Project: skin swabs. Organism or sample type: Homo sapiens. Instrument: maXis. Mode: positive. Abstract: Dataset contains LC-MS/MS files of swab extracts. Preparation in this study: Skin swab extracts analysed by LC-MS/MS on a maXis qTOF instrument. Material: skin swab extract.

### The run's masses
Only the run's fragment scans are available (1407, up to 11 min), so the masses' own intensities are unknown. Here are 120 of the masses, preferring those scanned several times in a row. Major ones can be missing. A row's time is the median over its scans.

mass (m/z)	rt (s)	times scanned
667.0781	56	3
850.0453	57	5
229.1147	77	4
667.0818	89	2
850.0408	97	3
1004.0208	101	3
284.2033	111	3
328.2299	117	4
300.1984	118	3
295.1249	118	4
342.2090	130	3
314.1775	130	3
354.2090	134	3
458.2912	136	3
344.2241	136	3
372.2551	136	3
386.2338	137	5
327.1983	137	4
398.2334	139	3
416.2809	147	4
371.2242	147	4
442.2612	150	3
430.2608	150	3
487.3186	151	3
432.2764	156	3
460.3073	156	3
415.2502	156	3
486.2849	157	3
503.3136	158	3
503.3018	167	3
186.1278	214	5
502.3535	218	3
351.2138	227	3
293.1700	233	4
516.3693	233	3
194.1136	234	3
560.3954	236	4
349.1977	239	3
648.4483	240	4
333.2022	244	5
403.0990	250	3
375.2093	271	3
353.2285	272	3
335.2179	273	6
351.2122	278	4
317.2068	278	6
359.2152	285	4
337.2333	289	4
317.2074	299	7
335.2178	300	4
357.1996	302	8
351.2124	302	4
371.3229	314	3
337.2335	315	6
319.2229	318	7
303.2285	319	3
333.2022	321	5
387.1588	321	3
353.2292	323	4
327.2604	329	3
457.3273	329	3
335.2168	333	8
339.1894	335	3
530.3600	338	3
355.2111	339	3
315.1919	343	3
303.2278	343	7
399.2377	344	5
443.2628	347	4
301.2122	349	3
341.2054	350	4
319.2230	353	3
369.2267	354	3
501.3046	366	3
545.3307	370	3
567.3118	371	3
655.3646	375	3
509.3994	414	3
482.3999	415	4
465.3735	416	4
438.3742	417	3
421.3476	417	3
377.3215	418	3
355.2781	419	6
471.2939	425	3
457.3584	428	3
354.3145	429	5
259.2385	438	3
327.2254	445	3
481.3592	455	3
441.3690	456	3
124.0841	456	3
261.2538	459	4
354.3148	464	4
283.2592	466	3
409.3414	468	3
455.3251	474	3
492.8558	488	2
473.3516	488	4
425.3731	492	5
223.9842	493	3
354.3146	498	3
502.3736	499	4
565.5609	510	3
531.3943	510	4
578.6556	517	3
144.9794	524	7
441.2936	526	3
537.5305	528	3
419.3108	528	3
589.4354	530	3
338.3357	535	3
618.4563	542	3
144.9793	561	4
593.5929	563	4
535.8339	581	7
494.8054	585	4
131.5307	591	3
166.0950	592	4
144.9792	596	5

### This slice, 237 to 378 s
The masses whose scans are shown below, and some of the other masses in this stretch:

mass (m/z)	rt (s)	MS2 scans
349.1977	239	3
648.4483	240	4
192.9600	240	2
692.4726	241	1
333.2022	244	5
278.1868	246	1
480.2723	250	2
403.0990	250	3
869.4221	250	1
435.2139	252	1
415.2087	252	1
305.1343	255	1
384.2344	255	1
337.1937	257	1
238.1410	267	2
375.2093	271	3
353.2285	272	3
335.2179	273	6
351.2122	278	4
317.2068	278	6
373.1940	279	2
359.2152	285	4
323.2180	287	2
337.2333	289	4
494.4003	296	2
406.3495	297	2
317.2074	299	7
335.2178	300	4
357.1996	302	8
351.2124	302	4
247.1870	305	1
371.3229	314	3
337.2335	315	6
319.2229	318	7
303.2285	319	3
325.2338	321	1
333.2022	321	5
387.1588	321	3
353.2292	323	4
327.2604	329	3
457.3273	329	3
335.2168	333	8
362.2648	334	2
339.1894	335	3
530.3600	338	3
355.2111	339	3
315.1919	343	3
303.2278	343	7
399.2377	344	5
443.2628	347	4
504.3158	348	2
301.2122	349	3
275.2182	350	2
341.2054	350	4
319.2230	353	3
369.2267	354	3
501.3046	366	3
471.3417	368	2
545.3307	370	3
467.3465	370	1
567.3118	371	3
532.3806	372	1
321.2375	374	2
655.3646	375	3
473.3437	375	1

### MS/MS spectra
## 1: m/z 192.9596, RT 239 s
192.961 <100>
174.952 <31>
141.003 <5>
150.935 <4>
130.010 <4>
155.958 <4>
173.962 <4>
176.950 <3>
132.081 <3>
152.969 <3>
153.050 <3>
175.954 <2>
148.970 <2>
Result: Candidate ion formulas, none certain: C4H6BrN2O2+ 0.09.

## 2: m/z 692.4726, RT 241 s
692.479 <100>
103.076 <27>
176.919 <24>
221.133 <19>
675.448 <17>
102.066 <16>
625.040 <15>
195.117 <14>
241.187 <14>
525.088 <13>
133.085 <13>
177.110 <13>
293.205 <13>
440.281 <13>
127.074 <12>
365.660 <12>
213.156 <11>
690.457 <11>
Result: Precursor loses NH3 to 675.448.

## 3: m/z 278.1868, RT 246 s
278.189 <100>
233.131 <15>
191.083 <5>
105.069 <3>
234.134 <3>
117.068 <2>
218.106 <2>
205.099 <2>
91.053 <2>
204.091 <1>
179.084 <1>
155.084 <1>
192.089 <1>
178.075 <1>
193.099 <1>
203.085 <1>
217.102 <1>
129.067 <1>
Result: Composition C20H24N+; not identified further. Estimated probability 1.00. Likely class: Dibenzocycloheptenes.
Assigned peaks:
- 278.189 = C20H24N+ (precursor)
- 233.131 = C18H17+ (loss of C2H7N)
- 205.099 = C16H13+ (loss of C4H11N)
- 193.099 = C15H13+ (loss of C5H11N)
- 191.083 = C15H11+ (loss of C5H13N)
- 179.084 = C14H11+ (loss of C6H13N)
- 155.084 = C12H11+ (loss of C8H13N)
- 117.068 = C9H9+ (loss of C11H15N)
- 105.069 = C8H9+ (loss of C12H15N)
- 91.053 = C7H7+ (loss of C13H17N)

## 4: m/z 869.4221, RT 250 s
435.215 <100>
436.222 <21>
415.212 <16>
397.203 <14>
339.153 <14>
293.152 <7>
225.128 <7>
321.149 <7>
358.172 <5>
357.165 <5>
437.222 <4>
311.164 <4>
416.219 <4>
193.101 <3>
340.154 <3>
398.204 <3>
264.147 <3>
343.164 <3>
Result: [2M+H]+ of C24H31FO6. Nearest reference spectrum Triamcinolone acetonide, CC1(C)OC2CC3C4CCC5=CC(=O)C=CC5(C)C4(F)C(O)CC3(C)C2(C(=O)CO)O1; the fit is partial, so an isomer is as likely. (Steroids and steroid derivatives)

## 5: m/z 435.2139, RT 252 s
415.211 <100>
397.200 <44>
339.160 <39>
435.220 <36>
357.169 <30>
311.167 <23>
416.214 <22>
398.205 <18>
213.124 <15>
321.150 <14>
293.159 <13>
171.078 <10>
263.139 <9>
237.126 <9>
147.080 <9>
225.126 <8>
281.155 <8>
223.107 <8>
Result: Comes out with scan 4, and the two masses fit one molecule, C24H31FO6, as [2M+H]+ there and [M+H]+ here. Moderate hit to Triamcinolone acetonide, C12(C(=O)CO)OC(C)(C)OC1CC1C3CCC4=CC(=O)C=CC4(C)C3(F)C(O)CC12C; C24H31FO6 as [M+H]+. The formula is firmer than the structure. Alternative with the same formula: CC1(C)OC2CC3C4CC=C5CC(=O)C=CC5(C)C4(F)C(O)CC3(C)C2(C(=O)CO)O1.
Assigned peaks:
- 435.220 = C24H32FO6+ (precursor)
- 415.211 = C24H31O6+ (loss of HF)

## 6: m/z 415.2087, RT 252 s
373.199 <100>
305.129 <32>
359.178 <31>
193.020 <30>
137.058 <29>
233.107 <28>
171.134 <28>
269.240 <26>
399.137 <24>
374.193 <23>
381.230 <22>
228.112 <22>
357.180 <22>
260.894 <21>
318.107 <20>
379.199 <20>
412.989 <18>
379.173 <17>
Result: Composition C24H31O6+; not identified further. May be an in-source fragment. Much of the strong signal is not assigned to this ion.

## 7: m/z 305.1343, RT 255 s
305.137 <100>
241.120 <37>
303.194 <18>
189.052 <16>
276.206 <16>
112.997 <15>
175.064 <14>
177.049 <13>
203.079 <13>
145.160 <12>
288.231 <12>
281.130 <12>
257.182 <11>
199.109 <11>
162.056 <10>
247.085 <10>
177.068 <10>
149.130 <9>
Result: Precursor loses CH2O2 + H2O to 241.120. Small ions: 145.160 C9H21O+.

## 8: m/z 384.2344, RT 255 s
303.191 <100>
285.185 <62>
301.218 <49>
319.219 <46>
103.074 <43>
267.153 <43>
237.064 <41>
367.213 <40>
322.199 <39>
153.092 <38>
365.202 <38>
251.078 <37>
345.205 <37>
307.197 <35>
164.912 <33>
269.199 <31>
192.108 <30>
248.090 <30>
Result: Unassigned.

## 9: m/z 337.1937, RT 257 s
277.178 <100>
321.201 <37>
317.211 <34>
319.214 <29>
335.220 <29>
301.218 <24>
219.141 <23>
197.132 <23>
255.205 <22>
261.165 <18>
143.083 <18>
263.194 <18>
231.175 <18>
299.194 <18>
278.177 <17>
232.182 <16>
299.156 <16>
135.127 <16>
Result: Precursor loses HCl to 301.218, C2H2O3 to 263.194.

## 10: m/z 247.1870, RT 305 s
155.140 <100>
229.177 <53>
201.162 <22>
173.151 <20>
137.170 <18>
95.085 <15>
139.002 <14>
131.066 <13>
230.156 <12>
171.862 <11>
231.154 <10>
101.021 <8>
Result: Composition C13H27O4+; not identified further. This scan alone may not settle the call. Much of the strong signal is not assigned to this ion.

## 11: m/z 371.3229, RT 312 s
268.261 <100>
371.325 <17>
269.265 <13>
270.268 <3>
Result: Composition C21H43N2O3+; not identified further. Estimated probability 0.99.
Assigned peaks:
- 371.325 = C21H43N2O3+ (precursor)
- 268.261 = C17H34NO+ (loss of C4H9NO2)

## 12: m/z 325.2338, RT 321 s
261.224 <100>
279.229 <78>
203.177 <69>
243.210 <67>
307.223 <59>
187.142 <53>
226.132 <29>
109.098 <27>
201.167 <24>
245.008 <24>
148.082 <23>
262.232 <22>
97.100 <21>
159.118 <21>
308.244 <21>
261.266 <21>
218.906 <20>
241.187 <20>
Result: Precursor loses H2O to 307.223, CH2O2 to 279.229. Small ions: 97.100 C7H13+.

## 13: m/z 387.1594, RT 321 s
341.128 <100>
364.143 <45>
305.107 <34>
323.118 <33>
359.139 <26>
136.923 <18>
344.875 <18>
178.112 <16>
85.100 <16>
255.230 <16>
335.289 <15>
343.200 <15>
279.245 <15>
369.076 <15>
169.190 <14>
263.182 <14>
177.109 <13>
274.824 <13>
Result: Small ions: 85.100 C6H13+.

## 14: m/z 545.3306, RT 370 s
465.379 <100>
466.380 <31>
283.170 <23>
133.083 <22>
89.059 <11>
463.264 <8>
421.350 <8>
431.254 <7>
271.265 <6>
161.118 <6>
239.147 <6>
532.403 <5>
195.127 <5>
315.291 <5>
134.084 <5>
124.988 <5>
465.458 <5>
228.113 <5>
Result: Tentatively CCCCCCCCCCCCCOCCOCCOCCOCCOCCOCCOS(=O)(=O)O or a related isomer (C25H52O10S, [M+H]+). Estimated probability 0.57. Likely class: Organic sulfuric acids and derivatives. This scan alone may not settle the call.
Assigned peaks:
- 465.379 = C25H53O7+ (loss of SO3)
- 421.350 = C23H49O6+ (loss of C2H4O4S)
- 315.291 = C19H39O3+
- 271.265 = C17H35O2+
- 161.118 = C8H17O3+
- 89.059 = C4H9O2+

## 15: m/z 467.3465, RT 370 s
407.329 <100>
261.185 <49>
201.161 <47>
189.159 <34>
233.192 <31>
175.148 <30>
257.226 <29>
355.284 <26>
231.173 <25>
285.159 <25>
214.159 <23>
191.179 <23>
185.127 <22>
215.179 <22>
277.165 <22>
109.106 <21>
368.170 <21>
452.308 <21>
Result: Tentative composition C31H47O3+. This scan alone may not settle the call. Much of the strong signal is not assigned to this ion.

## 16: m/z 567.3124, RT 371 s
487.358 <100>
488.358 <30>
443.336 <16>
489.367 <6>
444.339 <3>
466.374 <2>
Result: Elutes with scan 14, and together they fit one molecule, C25H52O10S, as [M+H]+ there and [M+Na]+ here. [M+Na]+ of C25H52O10S; probably CCCCCCCCCCCCCOCCOCCOCCOCCOCCOCCOS(=O)(=O)O or a near isomer. Estimated probability 0.72. Likely class: Organic sulfuric acids and derivatives.
Assigned peaks:
- 487.358 = C25H52NaO7+ (loss of SO3)
- 443.336 = C23H48NaO6+ (loss of C2H4O4S)

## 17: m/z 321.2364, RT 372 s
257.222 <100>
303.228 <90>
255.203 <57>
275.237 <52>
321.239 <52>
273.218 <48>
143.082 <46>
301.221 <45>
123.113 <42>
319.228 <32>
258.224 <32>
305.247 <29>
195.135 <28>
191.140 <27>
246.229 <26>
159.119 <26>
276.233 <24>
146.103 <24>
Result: Precursor loses H2O to 303.228, CH2O2 + H2O to 257.222. Candidate ion formulas, none certain: C15H33N2O5+ 0.54. If right, neutral C15H32N2O5, [M+H]+. Assuming C15H33N2O5+: assigned product ions: 303.228 C15H31N2O4+, 273.218 C14H29N2O3+, 257.222 C14H29N2O2+, 255.203 C14H27N2O2+, 195.135 C7H19N2O4+, 191.140 C8H19N2O3+, 143.082 C6H11N2O2+.

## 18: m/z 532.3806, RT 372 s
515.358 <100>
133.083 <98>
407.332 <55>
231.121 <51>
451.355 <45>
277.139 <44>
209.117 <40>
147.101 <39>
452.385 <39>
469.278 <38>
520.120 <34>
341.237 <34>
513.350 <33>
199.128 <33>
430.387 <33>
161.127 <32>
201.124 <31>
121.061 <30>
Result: Precursor loses NH3 to 515.358.

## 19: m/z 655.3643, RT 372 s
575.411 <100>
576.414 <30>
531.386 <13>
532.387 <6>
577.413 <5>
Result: Tentatively CCCCCCCCCCCCCOCCOCCOCCOCCOCCOCCOCCOCCOS(=O)(=O)O or a related isomer (C29H60O12S, [M+Na]+). Estimated probability 0.54. Likely class: Organic sulfuric acids and derivatives.
Assigned peaks:
- 575.411 = C29H60NaO9+ (loss of SO3)
- 531.386 = C27H56NaO8+ (loss of C2H4O4S)

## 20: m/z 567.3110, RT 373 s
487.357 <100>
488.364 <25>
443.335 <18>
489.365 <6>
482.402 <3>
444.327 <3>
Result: Elutes with scan 14, and the two masses fit one molecule, C25H52O10S, as [M+H]+ there and [M+Na]+ here. [M+Na]+ of C25H52O10S; probably CCCCCCCCCCCCCOCCOCCOCCOCCOCCOCCOS(=O)(=O)O or a near isomer. Estimated probability 0.71. Likely class: Organic sulfuric acids and derivatives.
Assigned peaks:
- 487.357 = C25H52NaO7+ (loss of SO3)
- 443.335 = C23H48NaO6+ (loss of C2H4O4S)

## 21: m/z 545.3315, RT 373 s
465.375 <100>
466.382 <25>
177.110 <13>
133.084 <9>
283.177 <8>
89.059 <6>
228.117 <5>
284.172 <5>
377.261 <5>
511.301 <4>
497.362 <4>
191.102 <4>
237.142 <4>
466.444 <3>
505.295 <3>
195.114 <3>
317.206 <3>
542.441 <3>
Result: Appears at about the same time as scan 16, and the two masses fit one molecule, C25H52O10S, as [M+Na]+ there and [M+H]+ here. Tentatively CCCCCCCCCCCCCOCCOCCOCCOCCOCCOCCOS(=O)(=O)O or a related isomer (C25H52O10S, [M+H]+). This ion alone may not settle the call. Estimated probability 0.64.
Assigned peaks:
- 465.375 = C25H53O7+ (loss of SO3)
- 283.177 = C12H27O7+
- 177.110 = C8H17O4+
- 89.059 = C4H9O2+

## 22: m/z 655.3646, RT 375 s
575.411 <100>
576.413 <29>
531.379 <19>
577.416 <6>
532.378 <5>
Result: Tentatively CCCCCCCCCCCCCOCCOCCOCCOCCOCCOCCOCCOCCOS(=O)(=O)O or a related isomer (C29H60O12S, [M+Na]+). Estimated probability 0.53. Likely class: Organic sulfuric acids and derivatives.
Assigned peaks:
- 575.411 = C29H60NaO9+ (loss of SO3)

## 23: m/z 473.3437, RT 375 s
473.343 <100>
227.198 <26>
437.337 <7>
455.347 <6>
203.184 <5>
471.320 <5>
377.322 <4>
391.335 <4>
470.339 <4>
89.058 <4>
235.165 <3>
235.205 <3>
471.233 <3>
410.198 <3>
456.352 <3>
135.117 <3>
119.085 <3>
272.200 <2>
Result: Small ions: 89.058 C4H9O2+. Candidate ion formulas, none certain: C33H45O2+ 0.11.

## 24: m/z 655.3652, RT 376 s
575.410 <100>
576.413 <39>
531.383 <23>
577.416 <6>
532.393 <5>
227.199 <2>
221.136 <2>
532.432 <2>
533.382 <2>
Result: Tentatively CCCCCCCCCCCCCOCCOCCOCCOCCOCCOCCOCCOCCOS(=O)(=O)O or a related isomer (C29H60O12S, [M+Na]+). Estimated probability 0.53. Likely class: Organic sulfuric acids and derivatives.
Assigned peaks:
- 575.410 = C29H60NaO9+ (loss of SO3)
- 531.383 = C27H56NaO8+ (loss of C2H4O4S)

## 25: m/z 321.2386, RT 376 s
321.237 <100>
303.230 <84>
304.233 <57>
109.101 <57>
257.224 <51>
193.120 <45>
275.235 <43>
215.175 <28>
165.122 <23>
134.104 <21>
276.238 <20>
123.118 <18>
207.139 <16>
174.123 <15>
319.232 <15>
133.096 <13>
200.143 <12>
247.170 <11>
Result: Precursor loses H2O to 303.230, CH2O2 to 275.235, CH2O2 + H2O to 257.224. Small ions: 123.118 C9H15+. Candidate ion formulas, none certain: C15H33N2O5+ 0.21.

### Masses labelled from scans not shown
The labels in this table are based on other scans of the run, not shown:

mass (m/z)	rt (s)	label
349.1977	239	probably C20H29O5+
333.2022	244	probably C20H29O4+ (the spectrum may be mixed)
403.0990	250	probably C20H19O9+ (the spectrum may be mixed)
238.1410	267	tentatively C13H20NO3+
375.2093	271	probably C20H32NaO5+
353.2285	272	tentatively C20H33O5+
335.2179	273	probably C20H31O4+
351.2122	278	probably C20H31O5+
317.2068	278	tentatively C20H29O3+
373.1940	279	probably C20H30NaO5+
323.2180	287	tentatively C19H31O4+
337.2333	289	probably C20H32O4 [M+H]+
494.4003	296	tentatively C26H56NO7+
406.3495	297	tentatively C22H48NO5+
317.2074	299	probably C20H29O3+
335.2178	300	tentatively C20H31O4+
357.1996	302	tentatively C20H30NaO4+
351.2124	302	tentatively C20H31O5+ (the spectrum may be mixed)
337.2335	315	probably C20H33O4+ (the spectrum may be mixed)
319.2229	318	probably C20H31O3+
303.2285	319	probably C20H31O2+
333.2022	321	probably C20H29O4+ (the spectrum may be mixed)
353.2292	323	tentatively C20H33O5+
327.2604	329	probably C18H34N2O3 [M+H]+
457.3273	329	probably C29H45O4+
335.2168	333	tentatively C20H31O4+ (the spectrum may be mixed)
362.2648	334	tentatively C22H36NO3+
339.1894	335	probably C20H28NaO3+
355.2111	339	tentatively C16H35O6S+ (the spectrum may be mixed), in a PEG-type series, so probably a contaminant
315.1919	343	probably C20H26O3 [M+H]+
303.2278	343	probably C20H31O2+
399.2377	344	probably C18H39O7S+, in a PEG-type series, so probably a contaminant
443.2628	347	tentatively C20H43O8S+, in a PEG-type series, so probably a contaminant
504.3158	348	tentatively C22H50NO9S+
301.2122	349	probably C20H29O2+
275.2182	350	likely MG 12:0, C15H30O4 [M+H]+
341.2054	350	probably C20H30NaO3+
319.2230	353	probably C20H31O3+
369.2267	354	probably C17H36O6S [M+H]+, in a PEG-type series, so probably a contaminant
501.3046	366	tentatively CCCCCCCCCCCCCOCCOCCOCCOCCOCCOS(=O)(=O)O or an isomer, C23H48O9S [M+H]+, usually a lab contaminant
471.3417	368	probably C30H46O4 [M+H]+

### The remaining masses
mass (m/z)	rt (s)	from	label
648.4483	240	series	likely an ethoxylated polymer, one of a series with steps of C2H4O
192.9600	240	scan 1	unlabelled
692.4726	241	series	likely an ethoxylated polymer, one of a series with steps of C2H4O
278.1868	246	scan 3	C20H24N+
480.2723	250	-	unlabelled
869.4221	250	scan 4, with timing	probably [2M+H]+ of the molecule that gives 435.2139 (tentatively Triamcinolone acetonide or an isomer)
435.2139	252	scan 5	tentatively Triamcinolone acetonide or an isomer, C24H31FO6 [M+H]+
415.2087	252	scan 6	probably C24H31O6+ (the spectrum may be mixed)
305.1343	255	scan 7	unlabelled
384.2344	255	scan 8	unlabelled
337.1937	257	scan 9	unlabelled
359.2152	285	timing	probably [M+Na]+ of the molecule that gives 337.2333 (C20H32O4)
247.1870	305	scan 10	probably C13H27O4+ (the spectrum may be mixed)
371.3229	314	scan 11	C21H43N2O3+
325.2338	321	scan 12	unlabelled
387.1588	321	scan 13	unlabelled
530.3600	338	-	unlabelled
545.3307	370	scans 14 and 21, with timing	probably [M+H]+ of the molecule that gives 567.3118 (likely CCCCCCCCCCCCCOCCOCCOCCOCCOCCOCCOS(=O)(=O)O or an isomer), usually a lab contaminant
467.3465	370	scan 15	tentatively C31H47O3+ (the spectrum may be mixed)
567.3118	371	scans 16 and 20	likely CCCCCCCCCCCCCOCCOCCOCCOCCOCCOCCOS(=O)(=O)O or an isomer, C25H52O10S [M+Na]+, usually a lab contaminant
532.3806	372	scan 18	unlabelled
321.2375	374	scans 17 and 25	unlabelled
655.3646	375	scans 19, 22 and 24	tentatively CCCCCCCCCCCCCOCCOCCOCCOCCOCCOCCOCCOCCOS(=O)(=O)O or an isomer, C29H60O12S [M+Na]+, usually a lab contaminant
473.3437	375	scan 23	unlabelled

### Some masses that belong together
- At 252 s, 2 masses probably come from one molecule, tentatively Triamcinolone acetonide or an isomer (C24H31FO6): 435.2139 [M+H]+ and 869.4221 [2M+H]+.
- At 289 s, 2 masses probably come from one molecule, C20H32O4: 337.2333 [M+H]+ and 359.2152 [M+Na]+.
- At 371 s, 2 masses probably come from one molecule, likely CCCCCCCCCCCCCOCCOCCOCCOCCOCCOCCOS(=O)(=O)O or an isomer (C25H52O10S), usually a lab contaminant: 567.3118 [M+Na]+ and 545.3307 [M+H]+.